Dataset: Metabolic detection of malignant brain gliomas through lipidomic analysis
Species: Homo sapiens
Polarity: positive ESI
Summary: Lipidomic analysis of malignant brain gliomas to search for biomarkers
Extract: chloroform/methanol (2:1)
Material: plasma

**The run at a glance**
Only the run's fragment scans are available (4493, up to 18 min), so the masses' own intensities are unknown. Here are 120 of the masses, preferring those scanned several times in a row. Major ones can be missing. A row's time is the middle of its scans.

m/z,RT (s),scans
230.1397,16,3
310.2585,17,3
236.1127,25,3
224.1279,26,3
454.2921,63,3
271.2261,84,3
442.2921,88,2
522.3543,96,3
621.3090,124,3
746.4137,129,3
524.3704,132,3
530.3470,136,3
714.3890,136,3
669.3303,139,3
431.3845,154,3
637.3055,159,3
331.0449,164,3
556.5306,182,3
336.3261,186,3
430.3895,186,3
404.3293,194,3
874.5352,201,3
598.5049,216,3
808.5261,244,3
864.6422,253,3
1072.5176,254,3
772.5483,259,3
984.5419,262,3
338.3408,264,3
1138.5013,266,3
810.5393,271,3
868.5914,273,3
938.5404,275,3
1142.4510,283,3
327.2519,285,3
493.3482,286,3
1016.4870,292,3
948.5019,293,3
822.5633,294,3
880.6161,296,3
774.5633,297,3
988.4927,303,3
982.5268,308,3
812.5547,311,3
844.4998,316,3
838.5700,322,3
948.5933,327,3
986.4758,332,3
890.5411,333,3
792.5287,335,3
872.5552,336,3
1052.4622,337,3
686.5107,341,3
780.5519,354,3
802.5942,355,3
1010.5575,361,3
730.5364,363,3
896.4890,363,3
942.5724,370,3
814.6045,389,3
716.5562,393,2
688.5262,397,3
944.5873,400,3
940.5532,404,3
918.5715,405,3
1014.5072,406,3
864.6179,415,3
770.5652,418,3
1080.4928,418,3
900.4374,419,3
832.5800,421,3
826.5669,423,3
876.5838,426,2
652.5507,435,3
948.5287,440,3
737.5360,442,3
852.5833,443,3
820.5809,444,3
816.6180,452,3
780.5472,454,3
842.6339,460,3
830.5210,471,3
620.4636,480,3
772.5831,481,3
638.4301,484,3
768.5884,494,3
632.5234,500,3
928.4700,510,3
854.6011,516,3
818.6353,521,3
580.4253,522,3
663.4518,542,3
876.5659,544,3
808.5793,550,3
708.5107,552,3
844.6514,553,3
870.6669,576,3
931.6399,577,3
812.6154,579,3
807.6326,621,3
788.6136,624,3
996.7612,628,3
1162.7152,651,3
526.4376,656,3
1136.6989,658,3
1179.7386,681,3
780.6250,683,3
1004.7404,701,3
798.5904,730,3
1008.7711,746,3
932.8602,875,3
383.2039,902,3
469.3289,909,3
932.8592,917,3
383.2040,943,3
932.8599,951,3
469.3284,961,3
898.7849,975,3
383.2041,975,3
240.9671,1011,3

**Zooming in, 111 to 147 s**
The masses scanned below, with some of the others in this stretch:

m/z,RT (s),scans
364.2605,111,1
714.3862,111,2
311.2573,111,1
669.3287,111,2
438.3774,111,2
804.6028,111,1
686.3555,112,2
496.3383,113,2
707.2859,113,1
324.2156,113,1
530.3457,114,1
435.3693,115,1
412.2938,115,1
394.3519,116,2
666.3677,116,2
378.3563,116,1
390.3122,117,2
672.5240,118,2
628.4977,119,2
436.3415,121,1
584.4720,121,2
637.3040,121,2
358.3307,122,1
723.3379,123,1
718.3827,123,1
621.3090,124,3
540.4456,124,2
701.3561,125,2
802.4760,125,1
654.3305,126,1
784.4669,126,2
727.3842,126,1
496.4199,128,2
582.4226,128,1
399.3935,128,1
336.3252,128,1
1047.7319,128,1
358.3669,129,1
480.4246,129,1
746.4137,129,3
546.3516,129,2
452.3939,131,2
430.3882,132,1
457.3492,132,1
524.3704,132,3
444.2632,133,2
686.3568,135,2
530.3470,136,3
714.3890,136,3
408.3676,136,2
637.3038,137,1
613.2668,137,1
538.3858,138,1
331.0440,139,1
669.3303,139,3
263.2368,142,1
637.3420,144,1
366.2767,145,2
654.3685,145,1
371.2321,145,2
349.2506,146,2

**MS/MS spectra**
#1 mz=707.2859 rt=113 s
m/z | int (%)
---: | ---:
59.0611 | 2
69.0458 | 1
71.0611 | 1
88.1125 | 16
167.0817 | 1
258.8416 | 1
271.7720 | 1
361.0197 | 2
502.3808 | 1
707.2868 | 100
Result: Best ion formula, uncertain: C34H54KO9P2+. Another ion of the same compound would help confirm this.

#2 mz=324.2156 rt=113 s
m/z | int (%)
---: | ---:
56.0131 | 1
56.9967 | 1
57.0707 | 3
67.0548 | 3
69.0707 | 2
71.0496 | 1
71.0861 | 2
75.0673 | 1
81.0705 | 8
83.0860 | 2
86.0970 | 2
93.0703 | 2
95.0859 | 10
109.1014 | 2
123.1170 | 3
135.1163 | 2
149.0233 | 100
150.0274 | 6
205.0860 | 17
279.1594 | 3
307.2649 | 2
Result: [M+NH4]+ of C18H26O4; a weak lead is 2-O-(3-methylbutyl) 1-O-pentyl benzene-1,2-dicarboxylate, CCCCCOC(=O)c1ccccc1C(=O)OCCC(C)C or something close to it.
Peak assignments: 149.0233 C8H5O3+; 95.0859 C7H11+; 81.0705 C6H9+

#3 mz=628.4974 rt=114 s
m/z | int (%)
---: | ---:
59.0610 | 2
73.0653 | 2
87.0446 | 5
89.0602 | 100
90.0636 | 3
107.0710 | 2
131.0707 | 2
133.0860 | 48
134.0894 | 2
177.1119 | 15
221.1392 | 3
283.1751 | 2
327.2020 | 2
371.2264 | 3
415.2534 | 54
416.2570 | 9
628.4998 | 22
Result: Ion C32H70NO10+, likely [M+NH4]+ of C32H66O10; structure open. Class: Organooxygen compounds.
Peak assignments: 628.4998 precursor; 415.2534 C18H39O10+; 177.1119 C8H17O4+; 133.0860 C6H13O3+; 89.0602 C4H9O2+; 87.0446 C4H7O2+
Candidates for C32H66O10 [M+NH4]+, with the chance of each: 29% CCCCCCCCCCCCCCOCCOCCOCCOCCOCCOCCOCCOCCOCCO; 4% CCCCCCCCCCCCC(C)OCCOCCOCCOCCOCCOCCOCCOCCOCCO (in silico); 67% something else

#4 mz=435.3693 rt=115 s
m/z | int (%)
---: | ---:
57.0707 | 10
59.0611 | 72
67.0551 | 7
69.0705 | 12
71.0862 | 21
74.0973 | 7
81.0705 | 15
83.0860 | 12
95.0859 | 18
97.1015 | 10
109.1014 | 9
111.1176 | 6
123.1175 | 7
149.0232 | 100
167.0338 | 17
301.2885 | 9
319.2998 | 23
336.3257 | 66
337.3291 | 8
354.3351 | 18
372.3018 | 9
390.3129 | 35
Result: Losses from the precursor: C2H7N to 390.3129. Low-mass fragments fit 123.1175 C9H15+, 111.1176 C8H15+, 109.1014 C8H13+, 97.1015 C7H13+, 95.0859 C7H11+, 83.0860 C6H11+, 81.0705 C6H9+, 74.0973 C4H12N+, 71.0862 C5H11+, 69.0705 C5H9+, 67.0551 C5H7+, 59.0611 C2H7N2+, 57.0707 C4H9+.

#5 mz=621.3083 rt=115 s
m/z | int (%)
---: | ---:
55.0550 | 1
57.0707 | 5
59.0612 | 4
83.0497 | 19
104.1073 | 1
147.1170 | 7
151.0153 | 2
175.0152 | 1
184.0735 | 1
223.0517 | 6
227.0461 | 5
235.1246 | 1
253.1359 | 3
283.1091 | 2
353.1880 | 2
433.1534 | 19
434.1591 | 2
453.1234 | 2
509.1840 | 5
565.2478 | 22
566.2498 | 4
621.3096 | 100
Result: Best ion formula, uncertain: C33H51O7P2+. This spectrum alone may not be enough to confirm it.
Peak assignments: 621.3096 precursor; 565.2478 C29H43O7P2+ loss of C4H8; 509.1840 C25H35O7P2+ loss of C8H16; 453.1234 C21H27O7P2+ loss of C12H24; 433.1534 C19H31O7P2+ loss of C14H20; 353.1880 C19H30O4P+; 283.1091 C14H20O4P+; 223.0517 C11H12O3P+; 175.0152 C6H8O4P+; 151.0153 C4H8O4P+; 147.1170 C11H15+; 83.0497 C5H7O+; 57.0707 C4H9+; 55.0550 C4H7+

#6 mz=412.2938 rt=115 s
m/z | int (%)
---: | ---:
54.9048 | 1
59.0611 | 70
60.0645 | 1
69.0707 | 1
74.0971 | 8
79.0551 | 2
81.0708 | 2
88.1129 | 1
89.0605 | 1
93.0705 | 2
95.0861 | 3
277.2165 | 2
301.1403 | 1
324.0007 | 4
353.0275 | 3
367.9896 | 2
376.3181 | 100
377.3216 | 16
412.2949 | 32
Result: Losses from the precursor: HCl to 376.3181. Low-mass fragments fit 74.0971 C4H12N+, 59.0611 C2H7N2+.

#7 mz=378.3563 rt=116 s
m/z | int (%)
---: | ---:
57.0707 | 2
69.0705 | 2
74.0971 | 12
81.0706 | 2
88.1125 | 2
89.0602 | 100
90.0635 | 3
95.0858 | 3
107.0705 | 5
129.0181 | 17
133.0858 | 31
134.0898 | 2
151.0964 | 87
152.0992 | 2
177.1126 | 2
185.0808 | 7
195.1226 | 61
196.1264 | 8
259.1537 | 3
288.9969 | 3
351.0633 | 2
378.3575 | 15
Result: Best ion formula, uncertain: C21H48NO4+.
Peak assignments: 378.3575 precursor; 151.0964 C6H15O4+; 107.0705 C4H11O3+
Candidates for C21H44O4 [M+NH4]+, with the chance of each: 47% 2-[2-(2-pentadecoxyethoxy)ethoxy]ethanol, CCCCCCCCCCCCCCCOCCOCCOCCO; 53% something else

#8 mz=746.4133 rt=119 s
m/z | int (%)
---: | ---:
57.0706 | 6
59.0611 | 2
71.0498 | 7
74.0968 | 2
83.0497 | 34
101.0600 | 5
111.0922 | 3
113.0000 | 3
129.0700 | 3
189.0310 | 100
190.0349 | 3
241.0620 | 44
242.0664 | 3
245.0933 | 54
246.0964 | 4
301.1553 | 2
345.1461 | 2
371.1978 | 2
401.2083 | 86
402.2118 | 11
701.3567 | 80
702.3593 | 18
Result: Losses from the precursor: C2H7N to 701.3567. Low-mass fragments fit 101.0600 C5H9O2+, 83.0497 C5H7O+, 71.0498 C4H7O+, 57.0706 C4H9+.

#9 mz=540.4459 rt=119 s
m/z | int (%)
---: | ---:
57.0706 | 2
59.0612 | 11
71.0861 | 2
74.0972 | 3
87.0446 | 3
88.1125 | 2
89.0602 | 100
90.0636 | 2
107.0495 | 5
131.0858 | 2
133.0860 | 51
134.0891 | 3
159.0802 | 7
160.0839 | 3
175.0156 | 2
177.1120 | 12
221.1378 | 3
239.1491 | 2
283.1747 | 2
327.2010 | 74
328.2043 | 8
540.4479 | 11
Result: [M+NH4]+ of C28H58O8; a weak lead is CCCCCCCCCCCCCCOCCOCCOCCOCCOCCOCCOCCO or something close to it.
Peak assignments: 540.4479 precursor; 327.2010 C14H31O8+; 159.0802 C11H11O+; 107.0495 C7H7O+

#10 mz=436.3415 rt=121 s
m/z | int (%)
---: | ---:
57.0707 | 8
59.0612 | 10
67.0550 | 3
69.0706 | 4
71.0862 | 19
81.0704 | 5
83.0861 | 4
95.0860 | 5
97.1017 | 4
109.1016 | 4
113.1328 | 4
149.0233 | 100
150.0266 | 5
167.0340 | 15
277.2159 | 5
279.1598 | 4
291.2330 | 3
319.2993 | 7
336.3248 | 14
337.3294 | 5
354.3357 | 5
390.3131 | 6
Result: Ion C26H46NO4+, likely [M+NH4]+ of C26H42O4; structure open.
Peak assignments: 354.3357 C22H44NO2+ loss of C4H2O2; 319.2993 C22H39O+ loss of C4H7NO3; 277.2159 C18H29O2+ loss of C8H17NO2; 167.0340 C8H7O4+; 149.0233 C8H5O3+; 109.1016 C8H13+; 95.0860 C7H11+; 81.0704 C6H9+; 71.0862 C5H11+; 69.0706 C5H9+; 57.0707 C4H9+

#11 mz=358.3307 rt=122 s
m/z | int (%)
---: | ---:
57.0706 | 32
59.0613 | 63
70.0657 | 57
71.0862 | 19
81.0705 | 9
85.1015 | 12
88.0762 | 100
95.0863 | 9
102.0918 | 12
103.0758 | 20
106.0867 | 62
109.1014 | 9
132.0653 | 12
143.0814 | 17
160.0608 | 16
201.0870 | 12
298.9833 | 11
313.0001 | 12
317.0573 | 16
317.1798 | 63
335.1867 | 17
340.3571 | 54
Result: The ion is C21H44NO3+.
Peak assignments: 109.1014 C8H13+; 103.0758 C5H11O2+; 95.0863 C7H11+; 85.1015 C6H13+; 81.0705 C6H9+; 71.0862 C5H11+; 57.0706 C4H9+

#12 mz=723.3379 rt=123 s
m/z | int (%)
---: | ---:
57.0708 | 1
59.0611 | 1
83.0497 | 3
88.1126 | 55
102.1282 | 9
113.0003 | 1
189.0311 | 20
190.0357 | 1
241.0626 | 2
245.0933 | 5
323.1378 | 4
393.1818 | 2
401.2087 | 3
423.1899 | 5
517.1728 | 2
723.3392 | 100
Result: Best ion formula, uncertain: C35H58NaO10P2+. Another ion of the same compound would help confirm this.

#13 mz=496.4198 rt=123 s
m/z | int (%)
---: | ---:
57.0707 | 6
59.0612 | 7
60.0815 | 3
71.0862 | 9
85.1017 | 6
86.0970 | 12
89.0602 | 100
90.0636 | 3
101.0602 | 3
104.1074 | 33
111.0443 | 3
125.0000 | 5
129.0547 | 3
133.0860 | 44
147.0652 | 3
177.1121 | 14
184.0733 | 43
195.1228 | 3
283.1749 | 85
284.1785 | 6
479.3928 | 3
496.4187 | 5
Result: Low-mass fragments fit 104.1074 C5H14NO+, 89.0602 C4H9O2+, 86.0970 C5H12N+, 85.1017 C6H13+, 71.0862 C5H11+, 59.0612 C2H7N2+, 57.0707 C4H9+.

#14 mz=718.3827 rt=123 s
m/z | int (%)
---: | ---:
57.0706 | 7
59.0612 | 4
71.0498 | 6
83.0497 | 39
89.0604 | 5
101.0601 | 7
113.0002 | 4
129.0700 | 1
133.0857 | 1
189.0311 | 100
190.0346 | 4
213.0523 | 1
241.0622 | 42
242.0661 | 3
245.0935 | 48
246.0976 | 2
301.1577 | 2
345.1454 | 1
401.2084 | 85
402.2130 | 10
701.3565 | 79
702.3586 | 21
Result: Ion C35H62NO10P2+, likely [M+NH4]+ of C35H58O10P2; structure open.
Peak assignments: 701.3565 C35H59O10P2+ loss of NH3; 401.2084 C20H34O6P+; 245.0935 C11H18O4P+; 241.0622 C11H14O4P+; 189.0311 C7H10O4P+; 101.0601 C5H9O2+; 83.0497 C5H7O+; 71.0498 C4H7O+; 57.0706 C4H9+
Candidates for C35H58O10P2 [M+NH4]+, with the chance of each: 13% COP(=O)(OCC(CO)(CO)COP(=O)(OC)Oc1ccc(C(C)(C)C)cc1C(C)(C)C)Oc1ccc(C(C)(C)C)cc1C(C)(C)C (in silico); 87% something else

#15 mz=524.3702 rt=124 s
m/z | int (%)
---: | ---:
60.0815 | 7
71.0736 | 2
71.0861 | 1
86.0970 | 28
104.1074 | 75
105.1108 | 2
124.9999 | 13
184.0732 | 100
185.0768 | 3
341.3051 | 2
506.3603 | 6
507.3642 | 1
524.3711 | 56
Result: Level 3: LPC 18:0 | C26H54NO7P | [M+H]+. The spectrum gives chain length, not branching or attachment site.
Peak assignments: 524.3711 precursor; 506.3603 C26H53NO6P+ loss of H2O; 184.0732 C5H15NO4P+; 124.9999 C2H6O4P+; 104.1074 C5H14NO+; 86.0970 C5H12N+; 60.0815 C3H10N+

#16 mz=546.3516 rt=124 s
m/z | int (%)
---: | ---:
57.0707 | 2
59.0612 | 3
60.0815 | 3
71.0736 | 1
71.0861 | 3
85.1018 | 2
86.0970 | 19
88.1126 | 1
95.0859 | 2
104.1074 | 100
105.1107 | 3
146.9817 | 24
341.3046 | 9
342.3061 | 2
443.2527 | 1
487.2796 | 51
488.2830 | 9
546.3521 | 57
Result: Comes out with scan 15, and together they fit one molecule, C26H54NO7P, as [M+H]+ there and [M+Na]+ here. The ion is then C26H54NNaO7P+.
Peak assignments: 546.3521 precursor; 487.2796 C23H45NaO7P+ loss of C3H9N; 341.3046 C21H41O3+; 146.9817 C2H5NaO4P+; 104.1074 C5H14NO+; 86.0970 C5H12N+

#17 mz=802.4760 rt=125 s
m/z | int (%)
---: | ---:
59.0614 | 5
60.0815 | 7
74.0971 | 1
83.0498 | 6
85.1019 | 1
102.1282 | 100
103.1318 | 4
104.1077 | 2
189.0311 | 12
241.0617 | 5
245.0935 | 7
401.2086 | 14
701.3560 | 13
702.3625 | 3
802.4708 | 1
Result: Low-mass fragments fit 102.1282 C6H16N+, 83.0498 C5H7O+, 60.0815 C3H10N+.

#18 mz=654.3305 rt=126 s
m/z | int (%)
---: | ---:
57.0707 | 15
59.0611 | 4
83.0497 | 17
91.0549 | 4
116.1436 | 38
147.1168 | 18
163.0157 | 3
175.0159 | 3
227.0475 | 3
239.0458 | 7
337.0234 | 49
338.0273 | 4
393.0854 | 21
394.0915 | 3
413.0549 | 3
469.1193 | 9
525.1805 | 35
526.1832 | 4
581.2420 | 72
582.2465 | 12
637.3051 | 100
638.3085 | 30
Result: Best ion formula, uncertain: C33H54NO8P2+. A better scan would help confirm this.
Peak assignments: 637.3051 C33H51O8P2+ loss of NH3; 581.2420 C29H43O8P2+ loss of C4H11N; 525.1805 C25H35O8P2+ loss of C8H19N; 469.1193 C21H27O8P2+ loss of C12H27N; 393.0854 C15H23O8P2+; 337.0234 C11H15O8P2+; 239.0458 C4H17O7P2+; 147.1168 C11H15+; 83.0497 C5H7O+; 57.0707 C4H9+

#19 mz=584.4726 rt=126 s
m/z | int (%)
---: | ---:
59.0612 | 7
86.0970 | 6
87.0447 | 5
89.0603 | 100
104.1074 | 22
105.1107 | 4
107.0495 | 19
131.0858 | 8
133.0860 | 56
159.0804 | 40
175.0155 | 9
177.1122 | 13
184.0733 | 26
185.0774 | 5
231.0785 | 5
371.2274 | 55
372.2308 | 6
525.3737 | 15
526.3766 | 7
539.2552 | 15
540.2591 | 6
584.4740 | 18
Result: Best ion formula, uncertain: C30H66NO9+.
Peak assignments: 584.4740 precursor; 371.2274 C16H35O9+; 177.1122 C8H17O4+; 159.0804 C11H11O+; 133.0860 C6H13O3+; 131.0858 C10H11+; 107.0495 C7H7O+; 89.0603 C4H9O2+; 87.0447 C4H7O2+

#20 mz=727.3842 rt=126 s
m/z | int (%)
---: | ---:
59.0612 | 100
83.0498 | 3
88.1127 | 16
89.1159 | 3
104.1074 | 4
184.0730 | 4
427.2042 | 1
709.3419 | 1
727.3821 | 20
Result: Best ion formula, uncertain: C36H61N2O9P2+. Another ion of the same compound would help confirm this.
Peak assignments: 727.3821 precursor; 88.1127 C5H14N+; 59.0612 C2H7N2+

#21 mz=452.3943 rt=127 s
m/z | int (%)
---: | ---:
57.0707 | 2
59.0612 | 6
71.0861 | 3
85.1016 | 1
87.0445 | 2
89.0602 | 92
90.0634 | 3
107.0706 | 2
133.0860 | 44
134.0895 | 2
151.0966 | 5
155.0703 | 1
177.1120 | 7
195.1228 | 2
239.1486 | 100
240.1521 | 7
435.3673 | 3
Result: Likely CCCCCCCCCCCCCCOCCOCCOCCOCCOCCO or a close isomer (C24H50O6, [M+NH4]+). Class: Organooxygen compounds.
Peak assignments: 239.1486 C10H23O6+; 151.0966 C6H15O4+

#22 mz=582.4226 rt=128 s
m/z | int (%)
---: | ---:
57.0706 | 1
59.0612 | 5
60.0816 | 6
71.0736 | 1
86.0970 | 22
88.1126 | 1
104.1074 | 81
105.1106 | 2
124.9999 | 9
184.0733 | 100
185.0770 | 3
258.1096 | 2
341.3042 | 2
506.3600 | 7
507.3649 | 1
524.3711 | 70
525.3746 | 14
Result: Low-mass fragments fit 104.1074 C5H14NO+, 86.0970 C5H12N+, 60.0816 C3H10N+.

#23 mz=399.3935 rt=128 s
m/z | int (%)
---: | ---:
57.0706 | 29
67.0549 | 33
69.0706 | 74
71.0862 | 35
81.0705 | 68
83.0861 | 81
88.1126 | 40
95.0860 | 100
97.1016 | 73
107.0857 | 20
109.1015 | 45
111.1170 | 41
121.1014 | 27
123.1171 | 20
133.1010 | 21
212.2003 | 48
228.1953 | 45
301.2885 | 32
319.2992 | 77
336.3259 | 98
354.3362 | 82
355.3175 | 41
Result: Best ion formula, uncertain: C24H51N2O2+. Another ion of the same compound would help confirm this.
Peak assignments: 354.3362 C22H44NO2+ loss of C2H7N; 336.3259 C22H42NO+; 228.1953 C13H26NO2+ loss of C11H25N; 133.1010 C10H13+; 123.1171 C9H15+; 121.1014 C9H13+; 111.1170 C8H15+; 109.1015 C8H13+; 107.0857 C8H11+; 97.1016 C7H13+; 95.0860 C7H11+; 88.1126 C5H14N+; 83.0861 C6H11+; 81.0705 C6H9+; 71.0862 C5H11+; 69.0706 C5H9+; 67.0549 C5H7+; 57.0706 C4H9+

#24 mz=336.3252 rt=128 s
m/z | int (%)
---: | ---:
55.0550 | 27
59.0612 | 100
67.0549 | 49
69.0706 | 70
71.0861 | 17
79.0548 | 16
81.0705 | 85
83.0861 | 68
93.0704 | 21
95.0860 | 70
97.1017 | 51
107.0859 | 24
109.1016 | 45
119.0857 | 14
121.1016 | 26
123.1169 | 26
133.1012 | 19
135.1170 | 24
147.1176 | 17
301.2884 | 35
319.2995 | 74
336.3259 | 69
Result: Best ion formula, uncertain: C22H42NO+. Another ion of the same compound would help confirm this.
Peak assignments: 336.3259 precursor; 319.2995 C22H39O+ loss of NH3; 301.2884 C22H37+ loss of H2O + NH3; 147.1176 C11H15+; 135.1170 C10H15+; 133.1012 C10H13+; 123.1169 C9H15+; 121.1016 C9H13+; 119.0857 C9H11+; 109.1016 C8H13+; 107.0859 C8H11+; 97.1017 C7H13+; 95.0860 C7H11+; 93.0704 C7H9+; 83.0861 C6H11+; 81.0705 C6H9+; 79.0548 C6H7+; 71.0861 C5H11+; 69.0706 C5H9+; 67.0549 C5H7+; 55.0550 C4H7+

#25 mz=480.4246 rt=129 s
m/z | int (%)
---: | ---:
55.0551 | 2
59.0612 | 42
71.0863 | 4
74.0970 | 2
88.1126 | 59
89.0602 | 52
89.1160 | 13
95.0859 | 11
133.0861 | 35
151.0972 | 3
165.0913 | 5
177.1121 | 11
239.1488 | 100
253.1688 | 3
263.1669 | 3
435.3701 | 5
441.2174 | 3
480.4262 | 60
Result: Best ion formula, uncertain: C26H58NO6+.
Peak assignments: 480.4262 precursor; 435.3701 C24H51O6+ loss of C2H7N; 239.1488 C10H23O6+; 165.0913 C10H13O2+; 95.0859 C7H11+; 71.0863 C5H11+

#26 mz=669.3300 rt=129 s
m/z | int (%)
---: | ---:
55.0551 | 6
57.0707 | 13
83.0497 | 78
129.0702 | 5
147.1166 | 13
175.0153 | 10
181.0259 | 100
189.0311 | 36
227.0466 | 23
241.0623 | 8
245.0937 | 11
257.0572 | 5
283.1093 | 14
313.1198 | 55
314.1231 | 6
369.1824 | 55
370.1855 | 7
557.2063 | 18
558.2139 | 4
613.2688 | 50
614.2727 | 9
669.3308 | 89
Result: Ion C34H55O9P2+, likely [M+H]+ of C34H54O9P2; structure open.
Peak assignments: 669.3308 precursor; 613.2688 C30H47O9P2+ loss of C4H8; 557.2063 C26H39O9P2+ loss of C8H16; 369.1824 C19H30O5P+; 313.1198 C15H22O5P+; 283.1093 C14H20O4P+; 257.0572 C11H14O5P+; 245.0937 C11H18O4P+; 241.0623 C11H14O4P+; 227.0466 C10H12O4P+; 189.0311 C7H10O4P+; 181.0259 C5H10O5P+; 175.0153 C6H8O4P+; 147.1166 C11H15+; 129.0702 C10H9+; 83.0497 C5H7O+; 57.0707 C4H9+; 55.0551 C4H7+
Candidates for C34H54O9P2 [M+H]+, with the chance of each: 19% COP(=O)(OCC1(CO)COP(=O)(Oc2ccc(C(C)(C)C)cc2C(C)(C)C)OC1)Oc1ccc(C(C)(C)C)cc1C(C)(C)C (in silico); 81% something else

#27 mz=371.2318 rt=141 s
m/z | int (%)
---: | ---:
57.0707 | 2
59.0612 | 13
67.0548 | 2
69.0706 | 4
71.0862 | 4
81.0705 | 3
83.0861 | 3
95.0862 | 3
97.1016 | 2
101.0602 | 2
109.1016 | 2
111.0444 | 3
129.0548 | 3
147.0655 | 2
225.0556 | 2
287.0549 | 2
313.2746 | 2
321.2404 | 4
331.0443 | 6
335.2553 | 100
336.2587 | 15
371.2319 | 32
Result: Ion C19H37ClNaO3+, likely [M+Na]+ of C19H37ClO3; structure open.
Peak assignments: 371.2319 precursor; 335.2553 C19H36NaO3+ loss of HCl; 321.2404 C18H34NaO3+ loss of CH3Cl
Candidates for C19H37ClO3 [M+Na]+, with the chance of each: 11% methyl 9-chloro-10-hydroxyoctadecanoate, CCCCCCCCC(O)C(Cl)CCCCCCCC(=O)OC; 9% methyl 10-chloro-9-hydroxyoctadecanoate, CCCCCCCCC(Cl)C(O)CCCCCCCC(=O)OC; 8% (3-chloro-2-hydroxypropyl) hexadecanoate, CCCCCCCCCCCCCCCC(=O)OCC(O)CCl; 6% methyl 11-chloro-12-hydroxyoctadecanoate, CCCCCCC(O)C(Cl)CCCCCCCCCC(=O)OC; 5% methyl 12-chloro-11-hydroxyoctadecanoate, CCCCCCC(Cl)C(O)CCCCCCCCCC(=O)OC; 61% something else

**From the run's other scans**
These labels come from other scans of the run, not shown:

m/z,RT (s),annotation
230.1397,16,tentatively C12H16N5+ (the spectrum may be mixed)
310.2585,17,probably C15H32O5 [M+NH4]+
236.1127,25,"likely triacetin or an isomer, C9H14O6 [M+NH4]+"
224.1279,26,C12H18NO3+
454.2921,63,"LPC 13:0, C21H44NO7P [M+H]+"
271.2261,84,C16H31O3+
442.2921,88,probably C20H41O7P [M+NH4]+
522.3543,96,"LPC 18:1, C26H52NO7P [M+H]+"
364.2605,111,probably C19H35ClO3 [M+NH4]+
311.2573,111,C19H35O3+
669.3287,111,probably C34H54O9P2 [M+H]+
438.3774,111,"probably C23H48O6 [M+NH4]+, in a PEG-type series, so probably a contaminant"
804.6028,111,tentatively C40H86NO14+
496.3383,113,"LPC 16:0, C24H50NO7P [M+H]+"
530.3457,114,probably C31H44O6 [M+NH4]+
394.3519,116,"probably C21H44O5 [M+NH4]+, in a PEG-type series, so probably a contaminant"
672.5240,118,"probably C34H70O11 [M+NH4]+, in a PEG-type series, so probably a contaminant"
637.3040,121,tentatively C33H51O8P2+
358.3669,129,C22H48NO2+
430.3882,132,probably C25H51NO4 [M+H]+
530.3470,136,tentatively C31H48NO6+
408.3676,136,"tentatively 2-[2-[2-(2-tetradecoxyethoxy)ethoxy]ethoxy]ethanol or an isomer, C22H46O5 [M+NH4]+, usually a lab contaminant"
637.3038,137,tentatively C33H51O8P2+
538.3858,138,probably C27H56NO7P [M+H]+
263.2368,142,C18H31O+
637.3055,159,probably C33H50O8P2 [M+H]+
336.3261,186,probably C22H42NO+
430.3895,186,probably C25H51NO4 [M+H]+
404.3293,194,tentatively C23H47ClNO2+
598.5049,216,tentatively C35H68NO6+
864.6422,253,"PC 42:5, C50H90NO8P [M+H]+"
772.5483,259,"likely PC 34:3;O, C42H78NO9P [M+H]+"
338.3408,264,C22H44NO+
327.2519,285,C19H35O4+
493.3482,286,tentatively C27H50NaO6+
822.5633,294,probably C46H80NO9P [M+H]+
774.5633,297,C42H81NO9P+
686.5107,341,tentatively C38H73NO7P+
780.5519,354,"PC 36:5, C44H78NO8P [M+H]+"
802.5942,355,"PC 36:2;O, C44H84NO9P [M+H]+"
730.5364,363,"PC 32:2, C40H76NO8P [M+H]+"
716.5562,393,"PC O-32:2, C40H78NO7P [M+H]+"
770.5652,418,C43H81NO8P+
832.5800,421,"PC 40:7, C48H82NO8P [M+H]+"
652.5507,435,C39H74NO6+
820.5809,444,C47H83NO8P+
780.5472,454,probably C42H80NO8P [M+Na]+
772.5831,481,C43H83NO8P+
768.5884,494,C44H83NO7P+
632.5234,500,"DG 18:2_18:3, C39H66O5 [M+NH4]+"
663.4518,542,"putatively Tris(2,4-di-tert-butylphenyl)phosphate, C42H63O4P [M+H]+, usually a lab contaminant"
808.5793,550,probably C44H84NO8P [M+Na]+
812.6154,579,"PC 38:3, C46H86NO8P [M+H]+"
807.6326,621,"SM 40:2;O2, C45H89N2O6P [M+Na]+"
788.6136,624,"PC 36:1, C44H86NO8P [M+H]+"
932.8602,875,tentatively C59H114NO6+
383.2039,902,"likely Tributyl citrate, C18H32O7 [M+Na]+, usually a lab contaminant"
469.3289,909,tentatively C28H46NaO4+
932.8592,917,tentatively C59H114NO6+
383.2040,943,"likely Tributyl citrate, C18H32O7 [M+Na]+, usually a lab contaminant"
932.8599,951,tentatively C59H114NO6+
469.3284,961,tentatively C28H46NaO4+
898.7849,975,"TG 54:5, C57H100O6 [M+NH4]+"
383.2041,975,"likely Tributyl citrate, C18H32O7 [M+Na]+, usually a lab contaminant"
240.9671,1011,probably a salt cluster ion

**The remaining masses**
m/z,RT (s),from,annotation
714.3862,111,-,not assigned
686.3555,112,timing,probably [M+NH4]+ of the molecule that gives 669.3287 (C34H54O9P2)
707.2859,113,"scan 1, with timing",probably [M+K]+ of the molecule that gives 669.3287 (C34H54O9P2)
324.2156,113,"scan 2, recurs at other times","tentatively 2-O-(3-methylbutyl) 1-O-pentyl benzene-1,2-dicarboxylate or an isomer, C18H26O4 [M+NH4]+, usually a lab contaminant (perhaps background, or a peak's tail)"
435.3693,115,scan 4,not assigned
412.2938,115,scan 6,not assigned
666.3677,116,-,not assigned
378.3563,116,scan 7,tentatively C21H48NO4+
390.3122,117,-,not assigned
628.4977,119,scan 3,"probably C32H66O10 [M+NH4]+, in a PEG-type series, so probably a contaminant"
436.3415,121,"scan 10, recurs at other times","probably C26H42O4 [M+NH4]+ (perhaps background, or a peak's tail)"
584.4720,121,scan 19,"tentatively C30H66NO9+, in a PEG-type series, so probably a contaminant"
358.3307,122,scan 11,C21H44NO3+
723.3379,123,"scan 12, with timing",probably [M+Na]+ of the molecule that gives 718.3827 (C35H58O10P2)
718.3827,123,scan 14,probably C35H58O10P2 [M+NH4]+
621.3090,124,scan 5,tentatively C33H51O7P2+
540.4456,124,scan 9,"tentatively CCCCCCCCCCCCCCOCCOCCOCCOCCOCCOCCOCCO or an isomer, C28H58O8 [M+NH4]+, usually a lab contaminant"
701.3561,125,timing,probably [M+H]+ of the molecule that gives 718.3827 (C35H58O10P2)
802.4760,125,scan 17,not assigned
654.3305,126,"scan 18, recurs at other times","tentatively C33H54NO8P2+ (perhaps background, or a peak's tail)"
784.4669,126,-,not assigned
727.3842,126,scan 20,tentatively C36H61N2O9P2+
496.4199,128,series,"probably an ethoxylated polymer, in a series 44.026 Da apart in neutral mass"
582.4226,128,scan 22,not assigned
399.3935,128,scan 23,tentatively C24H51N2O2+
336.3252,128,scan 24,tentatively C22H42NO+
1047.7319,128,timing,probably [2M+H]+ of the molecule that gives 524.3704 (LPC 18:0)
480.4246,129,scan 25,tentatively C26H58NO6+
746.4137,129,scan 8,not assigned
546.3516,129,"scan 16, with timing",probably [M+Na]+ of the molecule that gives 524.3704 (LPC 18:0)
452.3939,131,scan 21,"likely CCCCCCCCCCCCCCOCCOCCOCCOCCOCCO or an isomer, C24H50O6 [M+NH4]+, usually a lab contaminant"
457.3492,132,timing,"probably [M+Na]+ of the molecule that gives 452.3939 (likely CCCCCCCCCCCCCCOCCOCCOCCOCCOCCO or an isomer), usually a lab contaminant"
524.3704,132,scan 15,"LPC 18:0, C26H54NO7P [M+H]+"
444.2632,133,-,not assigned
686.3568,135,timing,probably [M+NH4]+ of the molecule that gives 669.3303 (C34H54O9P2)
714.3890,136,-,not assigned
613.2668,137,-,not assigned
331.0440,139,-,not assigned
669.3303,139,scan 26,probably C34H54O9P2 [M+H]+
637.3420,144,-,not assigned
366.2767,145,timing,probably [M+NH4]+ of the molecule that gives 371.2321 (C19H37ClO3)
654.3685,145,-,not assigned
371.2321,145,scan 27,probably C19H37ClO3 [M+Na]+
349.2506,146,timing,probably [M+H]+ of the molecule that gives 371.2321 (C19H37ClO3)
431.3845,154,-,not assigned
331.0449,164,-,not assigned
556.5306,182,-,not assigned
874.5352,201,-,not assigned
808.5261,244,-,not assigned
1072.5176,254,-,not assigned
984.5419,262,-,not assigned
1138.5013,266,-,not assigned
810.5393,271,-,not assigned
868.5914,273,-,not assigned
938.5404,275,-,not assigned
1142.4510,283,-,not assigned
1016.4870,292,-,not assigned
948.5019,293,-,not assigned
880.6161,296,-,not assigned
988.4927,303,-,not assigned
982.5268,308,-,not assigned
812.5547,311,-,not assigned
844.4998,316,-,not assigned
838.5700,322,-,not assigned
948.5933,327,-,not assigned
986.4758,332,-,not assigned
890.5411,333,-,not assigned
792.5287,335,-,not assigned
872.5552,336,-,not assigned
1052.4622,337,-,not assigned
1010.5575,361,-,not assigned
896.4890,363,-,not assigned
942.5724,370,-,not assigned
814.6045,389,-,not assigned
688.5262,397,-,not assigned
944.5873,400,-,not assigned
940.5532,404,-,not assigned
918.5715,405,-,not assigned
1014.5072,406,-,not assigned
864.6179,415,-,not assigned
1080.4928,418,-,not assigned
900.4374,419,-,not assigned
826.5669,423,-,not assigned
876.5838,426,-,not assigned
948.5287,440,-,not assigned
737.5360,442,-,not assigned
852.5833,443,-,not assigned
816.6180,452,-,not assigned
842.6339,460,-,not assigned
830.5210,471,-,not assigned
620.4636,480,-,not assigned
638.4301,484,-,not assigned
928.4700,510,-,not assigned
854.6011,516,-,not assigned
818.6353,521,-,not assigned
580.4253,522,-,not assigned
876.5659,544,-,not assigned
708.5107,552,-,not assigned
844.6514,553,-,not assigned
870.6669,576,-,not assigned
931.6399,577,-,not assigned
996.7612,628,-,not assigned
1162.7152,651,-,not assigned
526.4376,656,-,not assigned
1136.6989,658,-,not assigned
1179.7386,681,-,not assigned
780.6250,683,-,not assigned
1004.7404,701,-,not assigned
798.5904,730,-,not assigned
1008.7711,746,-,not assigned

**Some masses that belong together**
- At 111 s, 3 masses probably come from one molecule, C34H54O9P2: 669.3287 [M+H]+, 686.3555 [M+NH4]+ and 707.2859 [M+K]+.
- At 123 s, 3 masses probably come from one molecule, C35H58O10P2: 718.3827 [M+NH4]+, 701.3561 [M+H]+ and 723.3379 [M+Na]+.
- At 131 s, 2 masses probably come from one molecule, likely CCCCCCCCCCCCCCOCCOCCOCCOCCOCCO or an isomer (C24H50O6), usually a lab contaminant: 452.3939 [M+NH4]+ and 457.3492 [M+Na]+.
- At 132 s, 3 masses probably come from one molecule, LPC 18:0 (C26H54NO7P): 524.3704 [M+H]+, 546.3516 [M+Na]+ and 1047.7319 [2M+H]+.
- At 139 s, 2 masses probably come from one molecule, C34H54O9P2: 669.3303 [M+H]+ and 686.3568 [M+NH4]+.
- At 145 s, 3 masses probably come from one molecule, C19H37ClO3: 371.2321 [M+Na]+, 349.2506 [M+H]+ and 366.2767 [M+NH4]+.